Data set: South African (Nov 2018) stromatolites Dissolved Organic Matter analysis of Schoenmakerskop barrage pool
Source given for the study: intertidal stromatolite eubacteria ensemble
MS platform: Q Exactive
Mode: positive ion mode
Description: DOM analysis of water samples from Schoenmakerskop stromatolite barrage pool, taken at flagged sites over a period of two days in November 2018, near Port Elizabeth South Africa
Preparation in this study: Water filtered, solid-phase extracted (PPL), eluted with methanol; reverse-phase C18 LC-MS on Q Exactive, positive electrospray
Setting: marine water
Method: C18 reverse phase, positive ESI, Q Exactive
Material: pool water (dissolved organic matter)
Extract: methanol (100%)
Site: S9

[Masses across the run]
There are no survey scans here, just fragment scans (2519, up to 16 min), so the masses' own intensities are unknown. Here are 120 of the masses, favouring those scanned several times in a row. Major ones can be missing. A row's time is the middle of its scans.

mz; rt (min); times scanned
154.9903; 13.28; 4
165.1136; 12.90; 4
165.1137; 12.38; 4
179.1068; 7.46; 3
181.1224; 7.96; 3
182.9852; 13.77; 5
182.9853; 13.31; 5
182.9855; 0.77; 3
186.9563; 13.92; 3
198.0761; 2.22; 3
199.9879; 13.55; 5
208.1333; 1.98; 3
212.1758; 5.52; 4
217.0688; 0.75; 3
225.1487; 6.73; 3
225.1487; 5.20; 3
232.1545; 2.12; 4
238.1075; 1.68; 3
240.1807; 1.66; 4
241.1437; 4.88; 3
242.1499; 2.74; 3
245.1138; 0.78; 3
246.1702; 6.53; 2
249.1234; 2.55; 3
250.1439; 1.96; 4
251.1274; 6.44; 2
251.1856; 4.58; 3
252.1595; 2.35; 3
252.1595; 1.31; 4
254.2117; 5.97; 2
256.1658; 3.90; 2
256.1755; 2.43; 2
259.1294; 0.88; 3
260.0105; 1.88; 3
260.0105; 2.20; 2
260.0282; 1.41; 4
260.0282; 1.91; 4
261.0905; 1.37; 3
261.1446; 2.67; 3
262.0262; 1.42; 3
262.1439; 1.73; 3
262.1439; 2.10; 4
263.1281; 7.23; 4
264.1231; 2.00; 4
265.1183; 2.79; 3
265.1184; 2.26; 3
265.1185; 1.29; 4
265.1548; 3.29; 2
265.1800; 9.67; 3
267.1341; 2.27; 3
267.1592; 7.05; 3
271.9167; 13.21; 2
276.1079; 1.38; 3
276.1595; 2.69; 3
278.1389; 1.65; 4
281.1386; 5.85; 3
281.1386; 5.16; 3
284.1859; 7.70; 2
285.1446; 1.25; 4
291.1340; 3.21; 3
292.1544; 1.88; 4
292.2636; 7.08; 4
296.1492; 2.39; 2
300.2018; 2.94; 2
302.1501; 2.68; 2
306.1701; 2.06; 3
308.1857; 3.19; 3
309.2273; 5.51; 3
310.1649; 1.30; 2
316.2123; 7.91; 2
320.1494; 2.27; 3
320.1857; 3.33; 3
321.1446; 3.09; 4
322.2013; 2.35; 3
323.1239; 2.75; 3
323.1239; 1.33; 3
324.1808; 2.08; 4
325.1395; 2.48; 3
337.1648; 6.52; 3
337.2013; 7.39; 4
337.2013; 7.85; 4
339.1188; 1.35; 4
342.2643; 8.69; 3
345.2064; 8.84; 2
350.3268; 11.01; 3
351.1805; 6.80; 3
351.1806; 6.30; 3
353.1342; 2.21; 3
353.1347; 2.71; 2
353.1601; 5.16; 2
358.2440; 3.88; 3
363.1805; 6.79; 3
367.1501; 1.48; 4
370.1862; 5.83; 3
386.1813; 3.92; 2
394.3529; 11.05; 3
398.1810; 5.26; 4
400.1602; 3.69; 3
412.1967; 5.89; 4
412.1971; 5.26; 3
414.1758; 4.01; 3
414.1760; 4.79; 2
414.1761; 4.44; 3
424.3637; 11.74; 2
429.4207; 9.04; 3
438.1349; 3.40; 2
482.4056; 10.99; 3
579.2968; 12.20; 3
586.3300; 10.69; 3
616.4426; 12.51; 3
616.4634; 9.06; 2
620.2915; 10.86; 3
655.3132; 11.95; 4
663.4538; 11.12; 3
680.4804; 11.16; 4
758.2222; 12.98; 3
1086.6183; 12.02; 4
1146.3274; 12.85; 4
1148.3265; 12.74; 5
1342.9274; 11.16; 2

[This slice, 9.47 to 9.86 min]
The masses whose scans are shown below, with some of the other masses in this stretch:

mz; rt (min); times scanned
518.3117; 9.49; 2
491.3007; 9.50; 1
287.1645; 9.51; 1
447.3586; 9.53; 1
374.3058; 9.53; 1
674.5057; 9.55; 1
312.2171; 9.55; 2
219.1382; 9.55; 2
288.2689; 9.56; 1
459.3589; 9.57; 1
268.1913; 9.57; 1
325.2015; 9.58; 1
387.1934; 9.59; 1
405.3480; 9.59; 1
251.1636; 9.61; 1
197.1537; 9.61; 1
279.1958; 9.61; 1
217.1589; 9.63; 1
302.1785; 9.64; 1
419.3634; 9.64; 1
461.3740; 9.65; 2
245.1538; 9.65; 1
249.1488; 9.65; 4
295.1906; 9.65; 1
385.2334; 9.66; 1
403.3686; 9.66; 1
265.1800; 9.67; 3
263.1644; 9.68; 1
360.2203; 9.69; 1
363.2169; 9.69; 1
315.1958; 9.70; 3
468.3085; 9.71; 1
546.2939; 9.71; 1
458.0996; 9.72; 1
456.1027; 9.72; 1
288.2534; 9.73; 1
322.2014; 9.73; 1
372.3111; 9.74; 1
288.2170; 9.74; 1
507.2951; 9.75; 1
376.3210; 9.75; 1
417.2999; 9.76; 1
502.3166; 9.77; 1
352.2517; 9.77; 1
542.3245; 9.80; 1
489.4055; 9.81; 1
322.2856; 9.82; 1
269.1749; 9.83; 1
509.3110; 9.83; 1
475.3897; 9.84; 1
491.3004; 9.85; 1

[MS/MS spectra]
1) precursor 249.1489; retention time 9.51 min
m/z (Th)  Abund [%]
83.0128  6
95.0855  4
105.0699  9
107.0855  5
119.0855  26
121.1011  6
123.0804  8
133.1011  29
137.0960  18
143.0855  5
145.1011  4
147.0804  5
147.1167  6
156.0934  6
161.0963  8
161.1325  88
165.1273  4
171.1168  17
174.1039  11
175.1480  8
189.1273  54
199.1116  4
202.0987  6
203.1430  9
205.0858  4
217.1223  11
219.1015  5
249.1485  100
The ion is C15H21O3+. Confidence 1.00.
Assigned peaks:
  83.0128 C4H3O2+
  95.0855 C7H11+
  105.0699 C8H9+
  107.0855 C8H11+
  119.0855 C9H11+
  121.1011 C9H13+
  123.0804 C8H11O+
  133.1011 C10H13+
  137.0960 C9H13O+
  143.0855 C11H11+
  145.1011 C11H13+
  147.0804 C10H11O+
  147.1167 C11H15+
  161.0963 C11H13O+ (loss of C4H8O2)
  161.1325 C12H17+ (loss of C3H4O3)
  165.1273 C11H17O+ (loss of C4H4O2)
  171.1168 C13H15+ (loss of C2H6O3)
  174.1039 C12H14O+•
  175.1480 C13H19+ (loss of C2H2O3)
  189.1273 C13H17O+ (loss of C2H4O2)
  199.1116 C14H15O+
  203.1430 C14H19O+ (loss of CH2O2)
  205.0858 C12H13O3+ (loss of C3H8)
  217.1223 C14H17O2+ (loss of CH4O)
  219.1015 C13H15O3+ (loss of C2H6)
  249.1485 C15H21O3+ precursor

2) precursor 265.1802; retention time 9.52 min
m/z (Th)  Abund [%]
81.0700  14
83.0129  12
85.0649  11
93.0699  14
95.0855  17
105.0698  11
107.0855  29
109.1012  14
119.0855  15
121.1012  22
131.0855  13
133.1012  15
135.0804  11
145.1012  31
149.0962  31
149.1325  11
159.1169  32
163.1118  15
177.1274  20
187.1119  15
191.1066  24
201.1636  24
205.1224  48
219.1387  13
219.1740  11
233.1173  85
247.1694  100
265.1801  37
The ion is C16H25O3+. Confidence 0.99.
Assigned peaks:
  81.0700 C6H9+
  83.0129 C4H3O2+
  85.0649 C5H9O+
  93.0699 C7H9+
  95.0855 C7H11+
  105.0698 C8H9+
  107.0855 C8H11+
  109.1012 C8H13+
  119.0855 C9H11+
  121.1012 C9H13+
  131.0855 C10H11+
  133.1012 C10H13+
  135.0804 C9H11O+
  145.1012 C11H13+
  149.0962 C10H13O+
  149.1325 C11H17+
  159.1169 C12H15+
  163.1118 C11H15O+
  177.1274 C12H17O+ (loss of C4H8O2)
  187.1119 C13H15O+
  191.1066 C12H15O2+ (loss of C4H10O)
  201.1636 C15H21+ (loss of CH2O2 + H2O)
  205.1224 C13H17O2+ (loss of C3H8O)
  219.1387 C14H19O2+ (loss of C2H6O)
  219.1740 C15H23O+ (loss of CH2O2)
  247.1694 C16H23O2+ (loss of H2O)
  265.1801 C16H25O3+ precursor

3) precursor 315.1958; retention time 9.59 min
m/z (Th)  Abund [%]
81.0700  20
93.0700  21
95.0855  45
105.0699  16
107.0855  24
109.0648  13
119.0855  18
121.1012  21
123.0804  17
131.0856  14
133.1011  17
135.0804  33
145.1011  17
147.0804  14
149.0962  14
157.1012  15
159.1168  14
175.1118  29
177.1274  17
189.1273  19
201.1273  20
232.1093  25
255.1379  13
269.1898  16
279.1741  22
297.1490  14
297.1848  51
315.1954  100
The ion is C20H27O3+. Confidence 1.00.
Assigned peaks:
  81.0700 C6H9+
  93.0700 C7H9+
  95.0855 C7H11+
  105.0699 C8H9+
  107.0855 C8H11+
  109.0648 C7H9O+
  119.0855 C9H11+
  121.1012 C9H13+
  123.0804 C8H11O+
  131.0856 C10H11+
  133.1011 C10H13+
  135.0804 C9H11O+
  145.1011 C11H13+
  147.0804 C10H11O+
  149.0962 C10H13O+
  157.1012 C12H13+
  159.1168 C12H15+
  175.1118 C12H15O+
  177.1274 C12H17O+
  189.1273 C13H17O+
  201.1273 C14H17O+
  232.1093 C14H16O3+•
  255.1379 C17H19O2+ (loss of C3H8O)
  269.1898 C19H25O+ (loss of CH2O2)
  279.1741 C20H23O+ (loss of 2 H2O)
  297.1848 C20H25O2+ (loss of H2O)
  315.1954 C20H27O3+ precursor

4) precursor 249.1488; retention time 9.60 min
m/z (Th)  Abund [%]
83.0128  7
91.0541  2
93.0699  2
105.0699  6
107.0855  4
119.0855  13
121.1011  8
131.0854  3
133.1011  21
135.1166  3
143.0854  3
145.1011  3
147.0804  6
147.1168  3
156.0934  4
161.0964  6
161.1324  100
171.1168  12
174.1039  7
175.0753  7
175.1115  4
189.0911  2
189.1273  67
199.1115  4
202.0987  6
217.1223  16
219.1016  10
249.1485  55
The ion is C15H21O3+. Confidence 1.00.
Assigned peaks:
  83.0128 C4H3O2+
  105.0699 C8H9+
  119.0855 C9H11+
  121.1011 C9H13+
  133.1011 C10H13+
  147.0804 C10H11O+
  161.0964 C11H13O+ (loss of C4H8O2)
  161.1324 C12H17+ (loss of C3H4O3)
  171.1168 C13H15+ (loss of C2H6O3)
  175.0753 C11H11O2+ (loss of C4H10O)
  189.1273 C13H17O+ (loss of C2H4O2)
  217.1223 C14H17O2+ (loss of CH4O)
  219.1016 C13H15O3+ (loss of C2H6)
  249.1485 C15H21O3+ precursor

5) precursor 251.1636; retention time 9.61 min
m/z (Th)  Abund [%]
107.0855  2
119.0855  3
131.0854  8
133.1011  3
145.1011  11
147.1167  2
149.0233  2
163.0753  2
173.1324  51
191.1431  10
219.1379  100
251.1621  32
Ion C15H23O3+, likely [M+H]+ of C15H22O3; structure open. Confidence 0.96.
Candidates for C15H22O3 [M+H]+, with the chance of each:
  C=C1C2CCC(C)(C)C1CCC(=O)C2C(=O)OC (6%)
  3-(2-adamantyl)-2-(methoxymethyl)prop-2-enoic acid, COCC(=CC1C2CC3CC(C2)CC1C3)C(=O)O (4%)
  none of these (90%)
Assigned peaks:
  131.0854 C10H11+
  145.1011 C11H13+
  173.1324 C13H17+ (loss of C2H6O3)
  191.1431 C13H19O+ (loss of C2H4O2)
  219.1379 C14H19O2+ (loss of CH4O)
  251.1621 C15H23O3+ precursor

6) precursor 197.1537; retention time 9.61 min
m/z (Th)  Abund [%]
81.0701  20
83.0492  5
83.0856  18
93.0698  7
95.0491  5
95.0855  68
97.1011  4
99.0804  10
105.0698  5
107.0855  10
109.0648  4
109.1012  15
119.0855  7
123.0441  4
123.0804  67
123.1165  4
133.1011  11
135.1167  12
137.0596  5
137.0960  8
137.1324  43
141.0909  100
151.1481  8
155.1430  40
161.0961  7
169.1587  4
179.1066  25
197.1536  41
The ion is C12H21O2+. Confidence 1.00.
Assigned peaks:
  81.0701 C6H9+
  83.0492 C5H7O+
  83.0856 C6H11+
  93.0698 C7H9+
  95.0491 C6H7O+
  95.0855 C7H11+
  99.0804 C6H11O+ (loss of C6H10O)
  105.0698 C8H9+
  107.0855 C8H11+ (loss of C4H10O2)
  109.0648 C7H9O+ (loss of C5H12O)
  109.1012 C8H13+ (loss of C4H8O2)
  119.0855 C9H11+
  123.0804 C8H11O+ (loss of C4H10O)
  123.1165 C9H15+ (loss of C3H6O2)
  133.1011 C10H13+
  135.1167 C10H15+ (loss of C2H6O2)
  137.0960 C9H13O+ (loss of C3H8O)
  137.1324 C10H17+ (loss of C2H4O2)
  141.0909 C8H13O2+ (loss of C4H8)
  151.1481 C11H19+ (loss of CH2O2)
  155.1430 C10H19O+ (loss of C2H2O)
  169.1587 C11H21O+ (loss of CO)
  197.1536 C12H21O2+ precursor

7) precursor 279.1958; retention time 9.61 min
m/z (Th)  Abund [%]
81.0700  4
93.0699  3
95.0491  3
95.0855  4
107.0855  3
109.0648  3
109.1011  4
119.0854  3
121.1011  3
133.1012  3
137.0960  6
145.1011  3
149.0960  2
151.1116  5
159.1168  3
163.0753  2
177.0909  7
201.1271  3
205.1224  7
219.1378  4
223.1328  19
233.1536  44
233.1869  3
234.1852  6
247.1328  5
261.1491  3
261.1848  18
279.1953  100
The ion is C17H27O3+. Confidence 0.99.
Assigned peaks:
  81.0700 C6H9+
  93.0699 C7H9+
  95.0491 C6H7O+
  95.0855 C7H11+
  107.0855 C8H11+
  109.0648 C7H9O+
  109.1011 C8H13+
  119.0854 C9H11+
  121.1011 C9H13+
  133.1012 C10H13+
  137.0960 C9H13O+
  145.1011 C11H13+
  149.0960 C10H13O+
  151.1116 C10H15O+
  159.1168 C12H15+
  163.0753 C10H11O2+
  177.0909 C11H13O2+
  201.1271 C14H17O+
  205.1224 C13H17O2+ (loss of C4H10O)
  219.1378 C14H19O2+ (loss of C3H8O)
  223.1328 C13H19O3+ (loss of C4H8)
  233.1536 C15H21O2+ (loss of C2H6O)
  261.1848 C17H25O2+ (loss of H2O)
  279.1953 C17H27O3+ precursor

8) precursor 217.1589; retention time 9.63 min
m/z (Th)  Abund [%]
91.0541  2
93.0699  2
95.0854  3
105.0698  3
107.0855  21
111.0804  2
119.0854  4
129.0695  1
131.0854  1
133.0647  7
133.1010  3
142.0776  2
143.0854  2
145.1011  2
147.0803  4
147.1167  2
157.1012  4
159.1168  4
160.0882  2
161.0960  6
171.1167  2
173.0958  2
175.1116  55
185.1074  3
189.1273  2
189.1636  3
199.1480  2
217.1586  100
The ion is C15H21O+. Confidence 1.00.
Assigned peaks:
  95.0854 C7H11+
  105.0698 C8H9+
  107.0855 C8H11+
  111.0804 C7H11O+
  119.0854 C9H11+ (loss of C6H10O)
  133.0647 C9H9O+ (loss of C6H12)
  133.1010 C10H13+ (loss of C5H8O)
  147.0803 C10H11O+ (loss of C5H10)
  147.1167 C11H15+ (loss of C4H6O)
  157.1012 C12H13+ (loss of C3H8O)
  159.1168 C12H15+ (loss of C3H6O)
  161.0960 C11H13O+ (loss of C4H8)
  171.1167 C13H15+ (loss of C2H6O)
  175.1116 C12H15O+ (loss of C3H6)
  189.1636 C14H21+ (loss of CO)
  199.1480 C15H19+ (loss of H2O)
  217.1586 C15H21O+ precursor

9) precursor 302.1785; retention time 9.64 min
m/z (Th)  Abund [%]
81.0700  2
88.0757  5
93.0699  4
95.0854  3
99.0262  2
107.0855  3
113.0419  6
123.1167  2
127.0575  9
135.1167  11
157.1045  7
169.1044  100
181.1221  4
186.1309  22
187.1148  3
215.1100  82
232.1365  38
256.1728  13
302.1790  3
Ion C15H28NO3S+, likely [M+H]+ of C15H27NO3S; structure open. Confidence 0.96.
Assigned peaks:
  88.0757 C4H10NO+
  93.0699 C7H9+
  113.0419 C6H9S+
  127.0575 C7H11S+
  135.1167 C10H15+
  157.1045 C9H17S+
  169.1044 C10H17S+
  186.1309 C10H20NS+
  215.1100 C11H19O2S+ (loss of C4H9NO)
  232.1365 C11H22NO2S+ (loss of C4H6O)
  256.1728 C14H26NOS+ (loss of CH2O2)
  302.1790 C15H28NO3S+ precursor

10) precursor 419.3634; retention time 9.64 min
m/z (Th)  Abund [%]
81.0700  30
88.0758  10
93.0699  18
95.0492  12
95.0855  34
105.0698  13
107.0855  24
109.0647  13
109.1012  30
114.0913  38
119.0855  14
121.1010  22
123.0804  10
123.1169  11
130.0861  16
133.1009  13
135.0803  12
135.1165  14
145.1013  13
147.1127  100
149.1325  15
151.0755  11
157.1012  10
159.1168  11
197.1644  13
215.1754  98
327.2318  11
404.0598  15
Ion C26H47N2O2+, likely [M+H]+ of C26H46N2O2; structure open. Confidence 0.83.
Assigned peaks:
  81.0700 C6H9+
  88.0758 C4H10NO+
  93.0699 C7H9+
  95.0492 C6H7O+
  95.0855 C7H11+
  105.0698 C8H9+
  107.0855 C8H11+
  109.0647 C7H9O+
  109.1012 C8H13+
  114.0913 C6H12NO+
  119.0855 C9H11+
  121.1010 C9H13+
  123.0804 C8H11O+
  123.1169 C9H15+
  130.0861 C6H12NO2+
  133.1009 C10H13+
  135.0803 C9H11O+
  135.1165 C10H15+
  145.1013 C11H13+
  147.1127 C6H15N2O2+
  149.1325 C11H17+
  151.0755 C9H11O2+
  157.1012 C12H13+
  159.1168 C12H15+
  197.1644 C11H21N2O+
  215.1754 C11H23N2O2+

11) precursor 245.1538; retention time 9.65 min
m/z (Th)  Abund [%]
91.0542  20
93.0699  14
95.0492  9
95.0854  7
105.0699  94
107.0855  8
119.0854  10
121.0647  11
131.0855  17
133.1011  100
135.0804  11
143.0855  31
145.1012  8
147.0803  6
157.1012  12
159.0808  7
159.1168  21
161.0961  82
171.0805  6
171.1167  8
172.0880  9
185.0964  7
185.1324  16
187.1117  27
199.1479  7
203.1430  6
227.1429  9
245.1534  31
The ion is C16H21O2+. Confidence 1.00.
Assigned peaks:
  91.0542 C7H7+
  93.0699 C7H9+
  95.0492 C6H7O+
  95.0854 C7H11+
  105.0699 C8H9+
  107.0855 C8H11+
  119.0854 C9H11+
  121.0647 C8H9O+
  131.0855 C10H11+
  133.1011 C10H13+
  135.0804 C9H11O+
  143.0855 C11H11+
  145.1012 C11H13+
  147.0803 C10H11O+ (loss of C6H10O)
  157.1012 C12H13+ (loss of C4H8O2)
  159.0808 C11H11O+ (loss of C5H10O)
  159.1168 C12H15+ (loss of C4H6O2)
  161.0961 C11H13O+ (loss of C5H8O)
  171.0805 C12H11O+ (loss of C4H10O)
  171.1167 C13H15+ (loss of C3H6O2)
  185.0964 C13H13O+ (loss of C3H8O)
  185.1324 C14H17+ (loss of C2H4O2)
  187.1117 C13H15O+ (loss of C3H6O)
  199.1479 C15H19+ (loss of CH2O2)
  203.1430 C14H19O+ (loss of C2H2O)
  227.1429 C16H19O+ (loss of H2O)
  245.1534 C16H21O2+ precursor

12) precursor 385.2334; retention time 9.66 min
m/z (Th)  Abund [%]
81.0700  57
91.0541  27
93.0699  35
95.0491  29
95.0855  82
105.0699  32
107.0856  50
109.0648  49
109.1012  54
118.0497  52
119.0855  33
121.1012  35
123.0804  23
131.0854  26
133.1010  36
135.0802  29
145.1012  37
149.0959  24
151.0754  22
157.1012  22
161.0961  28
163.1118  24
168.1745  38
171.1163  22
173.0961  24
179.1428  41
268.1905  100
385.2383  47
Formula candidates: C19H33N2O6+ 0.82. Top candidate: [M+H]+ of C19H32N2O6. Assuming C19H33N2O6+: peaks explained: 268.1905 C15H26NO3+, 179.1428 C12H19O+, 173.0961 C12H13O+, 171.1163 C13H15+, 168.1745 C11H22N+, 163.1118 C11H15O+, 161.0961 C11H13O+, 157.1012 C12H13+, 151.0754 C9H11O2+, 149.0959 C10H13O+, 145.1012 C11H13+, 135.0802 C9H11O+, 133.1010 C10H13+, 131.0854 C10H11+, 123.0804 C8H11O+, 121.1012 C9H13+, 119.0855 C9H11+, 118.0497 C4H8NO3+, 109.1012 C8H13+, 109.0648 C7H9O+, 107.0856 C8H11+, 105.0699 C8H9+, 95.0855 C7H11+, 95.0491 C6H7O+, 93.0699 C7H9+, 91.0541 C7H7+, 81.0700 C6H9+. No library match.

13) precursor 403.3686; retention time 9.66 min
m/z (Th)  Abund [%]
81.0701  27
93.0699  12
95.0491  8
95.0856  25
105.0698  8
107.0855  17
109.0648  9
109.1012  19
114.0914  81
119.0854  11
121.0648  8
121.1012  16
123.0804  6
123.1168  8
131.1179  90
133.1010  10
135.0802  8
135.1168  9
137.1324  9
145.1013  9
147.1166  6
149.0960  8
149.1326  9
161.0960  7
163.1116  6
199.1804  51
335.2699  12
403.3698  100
Ion C26H47N2O+, likely [M+H]+ of C26H46N2O; structure open. Confidence 0.95. Likely class: Prenol lipids.
Candidates for C26H46N2O [M+H]+, with the chance of each:
  CC(=O)NCCCCN(CC=C(C)C)CC=C(C)CCC=C(C)CCC=C(C)C (in silico) (16%)
  none of these (84%)
Assigned peaks:
  81.0701 C6H9+
  93.0699 C7H9+
  95.0491 C6H7O+
  95.0856 C7H11+
  105.0698 C8H9+
  107.0855 C8H11+
  109.0648 C7H9O+
  109.1012 C8H13+
  114.0914 C6H12NO+
  119.0854 C9H11+
  121.0648 C8H9O+
  121.1012 C9H13+
  123.0804 C8H11O+
  123.1168 C9H15+
  131.1179 C6H15N2O+
  133.1010 C10H13+
  135.0802 C9H11O+
  135.1168 C10H15+
  137.1324 C10H17+
  145.1013 C11H13+
  147.1166 C11H15+
  149.0960 C10H13O+
  149.1326 C11H17+
  161.0960 C11H13O+
  163.1116 C11H15O+
  199.1804 C11H23N2O+
  403.3698 C26H47N2O+ precursor

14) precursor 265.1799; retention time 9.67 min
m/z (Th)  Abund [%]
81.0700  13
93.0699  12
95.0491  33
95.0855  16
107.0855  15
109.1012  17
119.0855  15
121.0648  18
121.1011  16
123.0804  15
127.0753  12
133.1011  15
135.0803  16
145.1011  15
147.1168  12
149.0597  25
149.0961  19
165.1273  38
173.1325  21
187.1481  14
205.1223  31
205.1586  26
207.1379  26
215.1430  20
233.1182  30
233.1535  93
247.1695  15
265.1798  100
Ion C16H25O3+, likely [M+H]+ of C16H24O3; structure open. Confidence 0.86.
Assigned peaks:
  81.0700 C6H9+
  93.0699 C7H9+
  95.0491 C6H7O+
  95.0855 C7H11+
  107.0855 C8H11+
  109.1012 C8H13+
  119.0855 C9H11+
  121.0648 C8H9O+
  121.1011 C9H13+
  123.0804 C8H11O+
  127.0753 C7H11O2+
  133.1011 C10H13+
  135.0803 C9H11O+
  145.1011 C11H13+
  147.1168 C11H15+
  149.0597 C9H9O2+
  149.0961 C10H13O+
  165.1273 C11H17O+
  173.1325 C13H17+ (loss of C3H8O3)
  187.1481 C14H19+ (loss of C2H6O3)
  205.1223 C13H17O2+ (loss of C3H8O)
  205.1586 C14H21O+ (loss of C2H4O2)
  207.1379 C13H19O2+ (loss of C3H6O)
  215.1430 C15H19O+
  233.1535 C15H21O2+ (loss of CH4O)
  247.1695 C16H23O2+ (loss of H2O)
  265.1798 C16H25O3+ precursor

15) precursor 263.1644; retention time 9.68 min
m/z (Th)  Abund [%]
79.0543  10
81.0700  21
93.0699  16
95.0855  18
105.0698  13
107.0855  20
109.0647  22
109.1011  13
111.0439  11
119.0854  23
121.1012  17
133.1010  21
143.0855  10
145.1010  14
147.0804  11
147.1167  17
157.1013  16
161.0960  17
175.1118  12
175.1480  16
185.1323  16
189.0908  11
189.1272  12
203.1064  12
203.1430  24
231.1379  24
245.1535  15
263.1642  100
Level 3: related to the [M+H-H2O]+ ion of Walleminone, C=C1CC(O)C(O)C(C)C(=O)CC2C1CC2(C)C, with +CO (+27.9949 Da). (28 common, 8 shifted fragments) Ion formula C16H23O3+. The link is tentative.
Assigned peaks:
  79.0543 C6H7+
  81.0700 C6H9+
  93.0699 C7H9+
  95.0855 C7H11+
  105.0698 C8H9+
  107.0855 C8H11+
  109.0647 C7H9O+
  109.1011 C8H13+
  111.0439 C6H7O2+
  119.0854 C9H11+
  121.1012 C9H13+
  133.1010 C10H13+
  143.0855 C11H11+
  145.1010 C11H13+
  147.0804 C10H11O+
  147.1167 C11H15+
  157.1013 C12H13+
  161.0960 C11H13O+
  175.1118 C12H15O+ (loss of C4H8O2)
  175.1480 C13H19+ (loss of C3H4O3)
  189.0908 C12H13O2+ (loss of C4H10O)
  189.1272 C13H17O+ (loss of C3H6O2)
  203.1064 C13H15O2+ (loss of C3H8O)
  203.1430 C14H19O+ (loss of C2H4O2)
  245.1535 C16H21O2+ (loss of H2O)
  263.1642 C16H23O3+ precursor

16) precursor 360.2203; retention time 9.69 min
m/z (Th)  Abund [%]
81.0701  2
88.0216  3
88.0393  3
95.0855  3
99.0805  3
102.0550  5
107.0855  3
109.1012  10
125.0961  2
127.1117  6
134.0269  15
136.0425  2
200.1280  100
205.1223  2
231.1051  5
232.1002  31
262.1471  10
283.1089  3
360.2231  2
Best ion formula, uncertain: C18H34NO4S+. Confidence 0.67.
Assigned peaks:
  102.0550 C4H8NO2+
  109.1012 C8H13+
  127.1117 C8H15O+
  134.0269 C4H8NO2S+
  200.1280 C10H18NO3+
  231.1051 C11H19O3S+
  232.1002 C10H18NO3S+
  262.1471 C12H24NO3S+ (loss of C6H10O)
  360.2231 C18H34NO4S+ precursor

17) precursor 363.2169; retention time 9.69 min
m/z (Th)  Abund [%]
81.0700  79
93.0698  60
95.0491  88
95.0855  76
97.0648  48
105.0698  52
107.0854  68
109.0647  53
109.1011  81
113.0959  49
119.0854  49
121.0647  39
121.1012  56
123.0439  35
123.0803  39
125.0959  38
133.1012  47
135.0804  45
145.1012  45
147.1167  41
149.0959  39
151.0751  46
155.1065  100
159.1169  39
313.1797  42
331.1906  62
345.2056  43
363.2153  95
The ion is C21H31O5+. Confidence 1.00.
Assigned peaks:
  81.0700 C6H9+
  93.0698 C7H9+
  95.0491 C6H7O+
  95.0855 C7H11+
  97.0648 C6H9O+
  105.0698 C8H9+
  107.0854 C8H11+
  109.0647 C7H9O+
  109.1011 C8H13+
  113.0959 C7H13O+
  119.0854 C9H11+
  121.0647 C8H9O+
  121.1012 C9H13+
  123.0439 C7H7O2+
  123.0803 C8H11O+
  125.0959 C8H13O+
  133.1012 C10H13+
  135.0804 C9H11O+
  145.1012 C11H13+
  147.1167 C11H15+
  149.0959 C10H13O+
  151.0751 C9H11O2+
  155.1065 C9H15O2+
  159.1169 C12H15+
  313.1797 C20H25O3+
  331.1906 C20H27O4+ (loss of CH4O)
  345.2056 C21H29O4+ (loss of H2O)
  363.2153 C21H31O5+ precursor

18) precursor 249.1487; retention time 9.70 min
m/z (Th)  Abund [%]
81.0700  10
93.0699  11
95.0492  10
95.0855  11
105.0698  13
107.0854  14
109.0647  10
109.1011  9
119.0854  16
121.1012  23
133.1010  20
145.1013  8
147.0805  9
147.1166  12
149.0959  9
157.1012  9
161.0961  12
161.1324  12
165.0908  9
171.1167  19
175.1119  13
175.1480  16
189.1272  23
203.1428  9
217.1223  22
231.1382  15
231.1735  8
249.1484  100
The ion is C15H21O3+. Confidence 1.00.
Assigned peaks:
  81.0700 C6H9+
  93.0699 C7H9+
  95.0492 C6H7O+
  95.0855 C7H11+
  105.0698 C8H9+
  107.0854 C8H11+
  109.0647 C7H9O+
  109.1011 C8H13+
  119.0854 C9H11+
  121.1012 C9H13+
  133.1010 C10H13+
  145.1013 C11H13+
  147.0805 C10H11O+
  147.1166 C11H15+
  149.0959 C10H13O+
  157.1012 C12H13+ (loss of C3H8O3)
  161.0961 C11H13O+ (loss of C4H8O2)
  161.1324 C12H17+ (loss of C3H4O3)
  165.0908 C10H13O2+ (loss of C5H8O)
  171.1167 C13H15+ (loss of C2H6O3)
  175.1119 C12H15O+ (loss of C3H6O2)
  175.1480 C13H19+ (loss of C2H2O3)
  189.1272 C13H17O+ (loss of C2H4O2)
  203.1428 C14H19O+ (loss of CH2O2)
  217.1223 C14H17O2+ (loss of CH4O)
  231.1382 C15H19O2+ (loss of H2O)
  249.1484 C15H21O3+ precursor

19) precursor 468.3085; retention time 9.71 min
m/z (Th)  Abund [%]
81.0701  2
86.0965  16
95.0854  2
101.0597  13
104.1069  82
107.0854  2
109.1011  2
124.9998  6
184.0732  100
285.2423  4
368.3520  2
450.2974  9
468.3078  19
Level 3: LPC 14:0 | C22H46NO7P | [M+H]+. Branching and the place of the chain on the backbone are not determined.
Assigned peaks:
  86.0965 C5H12N+
  101.0597 C5H9O2+
  104.1069 C5H14NO+
  124.9998 C2H6O4P+
  184.0732 C5H15NO4P+
  450.2974 C22H45NO6P+ (loss of H2O)
  468.3078 C22H47NO7P+ precursor

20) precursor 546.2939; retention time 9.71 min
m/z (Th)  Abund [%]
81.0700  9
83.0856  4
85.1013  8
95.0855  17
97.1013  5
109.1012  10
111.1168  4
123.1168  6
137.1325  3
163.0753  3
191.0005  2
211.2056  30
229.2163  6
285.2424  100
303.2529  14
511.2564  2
A weak lead: SQMG 14:0, C23H44O11S, [M+NH4]+. Confidence 0.66.
Assigned peaks:
  81.0700 C6H9+
  85.1013 C6H13+
  95.0855 C7H11+
  97.1013 C7H13+
  109.1012 C8H13+
  111.1168 C8H15+
  123.1168 C9H15+
  211.2056 C14H27O+
  229.2163 C14H29O2+
  285.2424 C17H33O3+
  303.2529 C17H35O4+

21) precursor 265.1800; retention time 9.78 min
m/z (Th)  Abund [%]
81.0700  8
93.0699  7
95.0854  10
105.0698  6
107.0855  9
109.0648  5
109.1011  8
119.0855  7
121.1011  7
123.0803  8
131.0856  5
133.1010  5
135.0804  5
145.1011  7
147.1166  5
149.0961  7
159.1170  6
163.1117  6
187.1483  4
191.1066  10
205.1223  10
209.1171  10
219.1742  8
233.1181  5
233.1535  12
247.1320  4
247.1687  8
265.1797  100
Ion C16H25O3+, likely [M+H]+ of C16H24O3; structure open. Confidence 0.82.
Assigned peaks:
  81.0700 C6H9+
  93.0699 C7H9+
  95.0854 C7H11+
  105.0698 C8H9+
  107.0855 C8H11+
  109.0648 C7H9O+
  109.1011 C8H13+
  119.0855 C9H11+
  121.1011 C9H13+
  123.0803 C8H11O+
  131.0856 C10H11+
  133.1010 C10H13+
  135.0804 C9H11O+
  145.1011 C11H13+
  147.1166 C11H15+
  149.0961 C10H13O+
  159.1170 C12H15+
  163.1117 C11H15O+
  187.1483 C14H19+ (loss of C2H6O3)
  191.1066 C12H15O2+ (loss of C4H10O)
  205.1223 C13H17O2+ (loss of C3H8O)
  209.1171 C12H17O3+ (loss of C4H8)
  219.1742 C15H23O+ (loss of CH2O2)
  233.1535 C15H21O2+ (loss of CH4O)
  247.1687 C16H23O2+ (loss of H2O)
  265.1797 C16H25O3+ precursor

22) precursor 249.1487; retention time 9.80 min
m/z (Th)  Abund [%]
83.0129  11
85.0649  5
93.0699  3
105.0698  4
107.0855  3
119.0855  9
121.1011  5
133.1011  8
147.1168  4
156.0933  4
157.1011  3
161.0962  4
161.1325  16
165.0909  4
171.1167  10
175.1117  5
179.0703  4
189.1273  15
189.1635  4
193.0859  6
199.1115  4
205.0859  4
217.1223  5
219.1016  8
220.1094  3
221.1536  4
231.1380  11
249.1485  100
The ion is C15H21O3+. Confidence 1.00.
Assigned peaks:
  83.0129 C4H3O2+
  85.0649 C5H9O+
  93.0699 C7H9+
  105.0698 C8H9+
  107.0855 C8H11+
  119.0855 C9H11+
  121.1011 C9H13+
  133.1011 C10H13+
  147.1168 C11H15+
  156.0933 C12H12+•
  157.1011 C12H13+ (loss of C3H8O3)
  161.0962 C11H13O+ (loss of C4H8O2)
  161.1325 C12H17+ (loss of C3H4O3)
  165.0909 C10H13O2+ (loss of C5H8O)
  171.1167 C13H15+ (loss of C2H6O3)
  175.1117 C12H15O+ (loss of C3H6O2)
  179.0703 C10H11O3+ (loss of C5H10)
  189.1273 C13H17O+ (loss of C2H4O2)
  193.0859 C11H13O3+ (loss of C4H8)
  199.1115 C14H15O+
  205.0859 C12H13O3+ (loss of C3H8)
  217.1223 C14H17O2+ (loss of CH4O)
  219.1016 C13H15O3+ (loss of C2H6)
  220.1094 C13H16O3+•
  221.1536 C14H21O2+ (loss of CO)
  231.1380 C15H19O2+ (loss of H2O)
  249.1485 C15H21O3+ precursor

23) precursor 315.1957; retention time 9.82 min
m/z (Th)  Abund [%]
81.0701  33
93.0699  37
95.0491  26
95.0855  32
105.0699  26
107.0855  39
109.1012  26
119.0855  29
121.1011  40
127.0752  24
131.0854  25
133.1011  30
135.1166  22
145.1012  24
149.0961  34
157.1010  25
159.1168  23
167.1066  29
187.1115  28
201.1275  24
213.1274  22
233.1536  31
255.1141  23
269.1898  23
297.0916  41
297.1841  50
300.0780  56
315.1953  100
The ion is C20H27O3+. Confidence 1.00.
Candidates for C20H26O3 [M+H]+, with the chance of each:
  4-Oxoretinoic acid, CC(C=CC1=C(C)C(=O)CCC1(C)C)=CC=CC(C)=CC(=O)O (16%)
  none of these (84%)
Assigned peaks:
  81.0701 C6H9+
  93.0699 C7H9+
  95.0491 C6H7O+
  95.0855 C7H11+
  105.0699 C8H9+
  107.0855 C8H11+
  109.1012 C8H13+
  119.0855 C9H11+
  121.1011 C9H13+
  127.0752 C7H11O2+
  131.0854 C10H11+
  133.1011 C10H13+
  135.1166 C10H15+
  145.1012 C11H13+
  149.0961 C10H13O+
  157.1010 C12H13+
  159.1168 C12H15+
  167.1066 C10H15O2+
  187.1115 C13H15O+
  201.1275 C14H17O+
  213.1274 C15H17O+
  233.1536 C15H21O2+ (loss of C5H6O)
  269.1898 C19H25O+ (loss of CH2O2)
  297.1841 C20H25O2+ (loss of H2O)
  315.1953 C20H27O3+ precursor

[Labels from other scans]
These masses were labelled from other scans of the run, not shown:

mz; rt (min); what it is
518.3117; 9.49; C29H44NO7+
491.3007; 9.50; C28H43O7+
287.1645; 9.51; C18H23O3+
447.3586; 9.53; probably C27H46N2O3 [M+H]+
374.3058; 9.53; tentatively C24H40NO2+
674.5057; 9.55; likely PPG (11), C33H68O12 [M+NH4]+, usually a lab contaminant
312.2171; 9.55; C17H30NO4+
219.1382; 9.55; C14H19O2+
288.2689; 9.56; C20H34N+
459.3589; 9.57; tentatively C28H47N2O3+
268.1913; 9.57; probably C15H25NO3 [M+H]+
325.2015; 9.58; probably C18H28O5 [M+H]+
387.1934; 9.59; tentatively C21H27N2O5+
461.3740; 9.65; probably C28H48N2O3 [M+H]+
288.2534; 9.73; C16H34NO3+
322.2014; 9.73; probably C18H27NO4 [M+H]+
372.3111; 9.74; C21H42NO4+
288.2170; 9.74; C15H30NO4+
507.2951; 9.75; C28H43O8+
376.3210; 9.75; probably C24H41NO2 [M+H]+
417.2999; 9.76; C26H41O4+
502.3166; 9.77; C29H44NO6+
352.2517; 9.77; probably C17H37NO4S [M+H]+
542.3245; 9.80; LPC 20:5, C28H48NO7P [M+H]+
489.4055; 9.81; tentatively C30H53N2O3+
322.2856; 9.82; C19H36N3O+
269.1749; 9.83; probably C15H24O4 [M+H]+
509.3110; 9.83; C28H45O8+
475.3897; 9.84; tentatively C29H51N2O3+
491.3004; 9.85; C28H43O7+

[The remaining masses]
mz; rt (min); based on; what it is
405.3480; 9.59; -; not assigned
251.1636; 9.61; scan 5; probably C15H22O3 [M+H]+
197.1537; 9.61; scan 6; C12H21O2+
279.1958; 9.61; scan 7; C17H27O3+
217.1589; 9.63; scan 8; C15H21O+
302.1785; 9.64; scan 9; probably C15H27NO3S [M+H]+
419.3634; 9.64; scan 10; probably C26H46N2O2 [M+H]+
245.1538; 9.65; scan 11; C16H21O2+
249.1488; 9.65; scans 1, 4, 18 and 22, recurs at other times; C15H21O3+ (perhaps background, or a peak's tail)
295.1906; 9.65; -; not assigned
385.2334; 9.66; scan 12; not assigned
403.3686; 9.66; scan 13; probably C26H46N2O [M+H]+
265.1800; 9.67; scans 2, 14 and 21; probably C16H24O3 [M+H]+
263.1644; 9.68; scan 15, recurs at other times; C16H23O3+ (perhaps background, or a peak's tail)
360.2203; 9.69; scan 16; tentatively C18H34NO4S+
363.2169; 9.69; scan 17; C21H31O5+
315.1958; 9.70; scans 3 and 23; C20H27O3+
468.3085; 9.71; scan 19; LPC 14:0, C22H46NO7P [M+H]+
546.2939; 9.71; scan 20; tentatively SQMG 14:0, C23H44O11S [M+NH4]+
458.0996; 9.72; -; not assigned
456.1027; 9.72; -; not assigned